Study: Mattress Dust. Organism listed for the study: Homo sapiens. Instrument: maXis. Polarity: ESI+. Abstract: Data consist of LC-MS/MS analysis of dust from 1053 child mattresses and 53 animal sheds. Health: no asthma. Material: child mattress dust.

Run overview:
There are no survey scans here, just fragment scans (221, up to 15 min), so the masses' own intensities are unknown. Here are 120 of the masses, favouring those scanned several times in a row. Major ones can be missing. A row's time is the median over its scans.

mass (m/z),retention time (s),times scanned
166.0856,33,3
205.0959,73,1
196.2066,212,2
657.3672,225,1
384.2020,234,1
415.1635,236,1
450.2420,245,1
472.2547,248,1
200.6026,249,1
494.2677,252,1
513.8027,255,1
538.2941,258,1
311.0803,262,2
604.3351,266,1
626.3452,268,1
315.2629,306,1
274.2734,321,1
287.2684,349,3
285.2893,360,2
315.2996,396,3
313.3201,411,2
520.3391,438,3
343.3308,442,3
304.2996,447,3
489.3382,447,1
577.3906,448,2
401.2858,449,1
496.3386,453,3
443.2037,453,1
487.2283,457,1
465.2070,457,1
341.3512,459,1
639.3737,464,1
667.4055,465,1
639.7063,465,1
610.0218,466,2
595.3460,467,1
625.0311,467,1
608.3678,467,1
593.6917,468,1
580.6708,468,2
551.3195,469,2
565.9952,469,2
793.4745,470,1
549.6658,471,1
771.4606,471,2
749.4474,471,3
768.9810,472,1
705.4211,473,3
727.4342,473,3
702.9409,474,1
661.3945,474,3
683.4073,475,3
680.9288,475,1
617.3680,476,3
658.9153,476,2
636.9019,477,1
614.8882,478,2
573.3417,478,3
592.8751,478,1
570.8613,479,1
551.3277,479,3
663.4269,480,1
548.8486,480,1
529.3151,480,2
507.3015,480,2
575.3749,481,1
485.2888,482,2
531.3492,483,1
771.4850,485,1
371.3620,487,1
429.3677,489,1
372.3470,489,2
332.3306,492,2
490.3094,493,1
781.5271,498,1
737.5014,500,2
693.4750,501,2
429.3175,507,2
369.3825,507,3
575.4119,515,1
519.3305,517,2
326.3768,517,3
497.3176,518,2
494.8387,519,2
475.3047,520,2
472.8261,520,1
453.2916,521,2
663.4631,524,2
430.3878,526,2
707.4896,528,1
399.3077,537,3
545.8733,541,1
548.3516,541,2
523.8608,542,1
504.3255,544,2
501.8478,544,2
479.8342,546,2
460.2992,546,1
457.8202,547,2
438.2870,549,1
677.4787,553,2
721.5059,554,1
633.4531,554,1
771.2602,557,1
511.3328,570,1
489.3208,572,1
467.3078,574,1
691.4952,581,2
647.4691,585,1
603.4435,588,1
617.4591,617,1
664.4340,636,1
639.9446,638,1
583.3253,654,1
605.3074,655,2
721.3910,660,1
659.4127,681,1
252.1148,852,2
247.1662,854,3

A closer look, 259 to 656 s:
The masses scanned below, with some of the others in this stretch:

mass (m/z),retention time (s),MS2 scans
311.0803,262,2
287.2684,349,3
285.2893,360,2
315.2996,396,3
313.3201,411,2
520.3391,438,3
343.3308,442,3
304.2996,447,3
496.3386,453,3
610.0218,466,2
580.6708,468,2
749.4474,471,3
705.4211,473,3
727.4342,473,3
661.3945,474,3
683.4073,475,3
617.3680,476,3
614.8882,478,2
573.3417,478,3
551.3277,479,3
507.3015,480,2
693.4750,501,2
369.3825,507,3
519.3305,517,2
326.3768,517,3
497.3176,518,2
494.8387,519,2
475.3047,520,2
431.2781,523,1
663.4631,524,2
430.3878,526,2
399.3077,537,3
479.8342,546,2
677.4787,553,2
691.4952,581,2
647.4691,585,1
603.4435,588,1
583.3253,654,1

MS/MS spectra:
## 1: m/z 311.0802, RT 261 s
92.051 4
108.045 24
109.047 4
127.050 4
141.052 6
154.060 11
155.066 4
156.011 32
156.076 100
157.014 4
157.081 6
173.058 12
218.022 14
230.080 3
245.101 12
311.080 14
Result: Likely Sulfadimethoxine, COc1cc(NS(=O)(=O)c2ccc(N)cc2)nc(OC)n1 (C12H14N4O4S, [M+H]+). Likely class: Benzene and substituted derivatives.
Peak formulas, by exact mass: 311.080 = C12H15N4O4S+ precursor; 245.101 = C12H13N4O2+; 156.076 = C6H10N3O2+; 156.011 = C6H6NO2S+; 154.060 = C6H8N3O2+; 127.050 = C5H7N2O2+; 108.045 = C6H6NO+
Possible structures for C12H14N4O4S [M+H]+ (probability): Sulfadimethoxine, COc1cc(NS(=O)(=O)c2ccc(N)cc2)nc(OC)n1, p=79%; sulphamoprine, COc1cc(OC)nc(NS(=O)(=O)c2ccc(N)cc2)n1, p=9%; Sulfadoxine, COc1ncnc(NS(=O)(=O)c2ccc(N)cc2)c1OC, p=5%; none of these, p=7%

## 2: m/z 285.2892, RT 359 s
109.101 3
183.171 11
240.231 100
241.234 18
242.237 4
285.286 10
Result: Likely N-[3-(Dimethylamino)propyl]dodecanamide, CCCCCCCCCCCC(=O)NCCCN(C)C or a close isomer (C17H36N2O, [M+H]+). Likely class: Fatty Acyls.
Peak formulas, by exact mass: 240.231 = C15H30NO+

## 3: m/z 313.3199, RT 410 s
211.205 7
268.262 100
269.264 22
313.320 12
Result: Likely N-[3-(dimethylamino)propyl]tetradecanamide, CCCCCCCCCCCCCC(=O)NCCCN(C)C or a close isomer (C19H40N2O, [M+H]+). Likely class: Fatty Acyls.
Peak formulas, by exact mass: 313.320 = C19H41N2O+ precursor; 268.262 = C17H34NO+; 211.205 = C14H27O+

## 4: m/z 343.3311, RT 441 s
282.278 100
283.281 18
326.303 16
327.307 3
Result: Ion C20H43N2O2+, likely [M+H]+ of C20H42N2O2; structure open.
Peak formulas, by exact mass: 326.303 = C20H40NO2+; 282.278 = C18H36NO+

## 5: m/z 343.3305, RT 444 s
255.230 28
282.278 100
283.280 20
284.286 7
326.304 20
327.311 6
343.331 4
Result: Ion C20H43N2O2+, likely [M+H]+ of C20H42N2O2; structure open.
Peak formulas, by exact mass: 343.331 = C20H43N2O2+ precursor; 326.304 = C20H40NO2+; 282.278 = C18H36NO+; 255.230 = C16H31O2+

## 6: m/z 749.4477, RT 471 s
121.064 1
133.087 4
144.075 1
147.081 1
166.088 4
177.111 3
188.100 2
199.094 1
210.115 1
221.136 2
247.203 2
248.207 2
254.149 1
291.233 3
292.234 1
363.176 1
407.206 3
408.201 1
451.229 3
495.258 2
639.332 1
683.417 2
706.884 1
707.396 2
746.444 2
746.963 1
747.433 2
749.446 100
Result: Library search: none. No formula scored well. Mass differences fit C3H6 to 707.396. Low-mass fragments fit 144.075 C5H10N3O2+.

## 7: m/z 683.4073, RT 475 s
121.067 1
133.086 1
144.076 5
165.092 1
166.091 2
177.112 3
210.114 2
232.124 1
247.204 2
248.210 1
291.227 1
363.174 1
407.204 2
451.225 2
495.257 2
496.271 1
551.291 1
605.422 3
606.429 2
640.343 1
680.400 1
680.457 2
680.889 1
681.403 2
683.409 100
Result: Tentative composition C42H55N2O6+. Another ion of the same compound would help confirm this.
Peak formulas, by exact mass: 496.271 = C29H38NO6+; 495.257 = C33H35O4+; 407.204 = C29H27O2+; 291.227 = C14H31N2O4+; 210.114 = C11H16NO3+; 165.092 = C10H13O2+; 121.067 = C8H9O+

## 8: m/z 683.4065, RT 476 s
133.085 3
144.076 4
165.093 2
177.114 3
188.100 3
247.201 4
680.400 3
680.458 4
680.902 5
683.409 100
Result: Tentative composition C42H55N2O6+. Another ion of the same compound would help confirm this.

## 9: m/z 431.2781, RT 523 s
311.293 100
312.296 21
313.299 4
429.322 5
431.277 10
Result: Ion formula C26H39O5+; adduct and structure open. This scan alone may not settle the call.

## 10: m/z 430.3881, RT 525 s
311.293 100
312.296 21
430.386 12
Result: [M]+ of C25H52NO4; a weak lead is bis(2-hydroxyethyl)-methyl-(2-octadecanoyloxyethyl)azanium, CCCCCCCCCCCCCCCCCC(=O)OCC[N+](C)(CCO)CCO or something close to it.
Peak formulas, by exact mass: 430.386 = C25H52NO4+ precursor; 311.293 = C20H39O2+

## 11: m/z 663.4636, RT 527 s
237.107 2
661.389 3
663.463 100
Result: Ion formula C33H68NaO11+; adduct and structure open. Another ion of the same compound would help confirm this.

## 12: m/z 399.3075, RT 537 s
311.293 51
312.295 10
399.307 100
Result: Ion C21H44NaO5+, likely [M+Na]+ of C21H44O5; structure open. Another ion of the same compound would help confirm this.
Peak formulas, by exact mass: 399.307 = C21H44NaO5+ precursor; 311.293 = C20H39O2+

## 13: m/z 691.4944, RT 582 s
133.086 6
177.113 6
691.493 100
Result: Ion C35H72NaO11+, likely [M+Na]+ of C35H72O11; structure open. Another ion of the same compound would help confirm this.
Peak formulas, by exact mass: 691.493 = C35H72NaO11+ precursor; 177.113 = C8H17O4+; 133.086 = C6H13O3+

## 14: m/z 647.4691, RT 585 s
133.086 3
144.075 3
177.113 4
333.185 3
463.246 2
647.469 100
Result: Ion C33H68NaO10+, likely [M+Na]+ of C33H68O10; structure open. Likely class: Organooxygen compounds. Another ion of the same compound would help confirm this.
Peak formulas, by exact mass: 647.469 = C33H68NaO10+ precursor; 463.246 = C20H40NaO10+; 177.113 = C8H17O4+; 133.086 = C6H13O3+

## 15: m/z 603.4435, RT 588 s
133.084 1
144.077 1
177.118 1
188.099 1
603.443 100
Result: Tentative composition C31H64NaO9+. This scan alone may not settle the call.

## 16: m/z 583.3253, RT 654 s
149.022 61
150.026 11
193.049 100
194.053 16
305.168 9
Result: Tentative composition C34H47O8+.
Peak formulas, by exact mass: 193.049 = C10H9O4+; 149.022 = C8H5O3+

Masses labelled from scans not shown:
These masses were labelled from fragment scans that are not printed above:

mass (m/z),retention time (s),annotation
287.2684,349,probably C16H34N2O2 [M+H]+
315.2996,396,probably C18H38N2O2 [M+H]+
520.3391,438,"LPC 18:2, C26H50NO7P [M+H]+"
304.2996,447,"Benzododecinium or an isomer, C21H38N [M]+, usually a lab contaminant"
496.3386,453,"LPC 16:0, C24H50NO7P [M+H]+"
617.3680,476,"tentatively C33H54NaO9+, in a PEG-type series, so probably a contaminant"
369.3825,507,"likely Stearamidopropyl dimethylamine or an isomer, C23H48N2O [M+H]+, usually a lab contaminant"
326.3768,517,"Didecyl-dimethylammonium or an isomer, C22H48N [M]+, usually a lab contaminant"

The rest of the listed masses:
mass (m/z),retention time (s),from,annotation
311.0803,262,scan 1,"likely Sulfadimethoxine, C12H14N4O4S [M+H]+, often an added standard"
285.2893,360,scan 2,"likely N-[3-(Dimethylamino)propyl]dodecanamide or an isomer, C17H36N2O [M+H]+, usually a lab contaminant"
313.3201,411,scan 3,"likely N-[3-(dimethylamino)propyl]tetradecanamide or an isomer, C19H40N2O [M+H]+, usually a lab contaminant"
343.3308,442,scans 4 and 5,probably C20H42N2O2 [M+H]+
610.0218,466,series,"probably an ethoxylated polymer, one of a series 44.026 Da apart in neutral mass"
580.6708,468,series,"probably an ethoxylated polymer, one of a series 44.026 Da apart in neutral mass"
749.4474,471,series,"probably an ethoxylated polymer, one of a series 44.026 Da apart in neutral mass"
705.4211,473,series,"probably an ethoxylated polymer, one of a series 44.026 Da apart in neutral mass"
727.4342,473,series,"probably an ethoxylated polymer, one of a series 44.026 Da apart in neutral mass"
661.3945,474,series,"probably an ethoxylated polymer, one of a series 44.026 Da apart in neutral mass"
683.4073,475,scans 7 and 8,tentatively C42H55N2O6+
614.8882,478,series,"probably an ethoxylated polymer, one of a series 44.026 Da apart in neutral mass"
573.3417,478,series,"probably an ethoxylated polymer, one of a series 44.026 Da apart in neutral mass"
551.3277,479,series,"probably an ethoxylated polymer, one of a series 44.026 Da apart in neutral mass"
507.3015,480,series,"probably an ethoxylated polymer, one of a series 44.026 Da apart in neutral mass"
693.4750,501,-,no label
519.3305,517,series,"probably an ethoxylated polymer, one of a series 44.026 Da apart in neutral mass"
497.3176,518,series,"probably an ethoxylated polymer, one of a series 44.026 Da apart in neutral mass"
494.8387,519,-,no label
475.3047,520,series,"probably an ethoxylated polymer, one of a series 44.026 Da apart in neutral mass"
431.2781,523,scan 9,"probably C26H39O5+, in a PEG-type series, so probably a contaminant"
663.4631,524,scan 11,probably C33H68NaO11+
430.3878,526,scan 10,"tentatively bis(2-hydroxyethyl)-methyl-(2-octadecanoyloxyethyl)azanium or an isomer, C25H52NO4 [M]+, usually a lab contaminant"
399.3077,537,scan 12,probably C21H44O5 [M+Na]+
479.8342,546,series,"probably an ethoxylated polymer, one of a series 44.026 Da apart in neutral mass"
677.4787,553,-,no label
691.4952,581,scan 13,probably C35H72O11 [M+Na]+
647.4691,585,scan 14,probably C33H68O10 [M+Na]+
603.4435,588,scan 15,tentatively C31H64NaO9+
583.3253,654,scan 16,tentatively C34H47O8+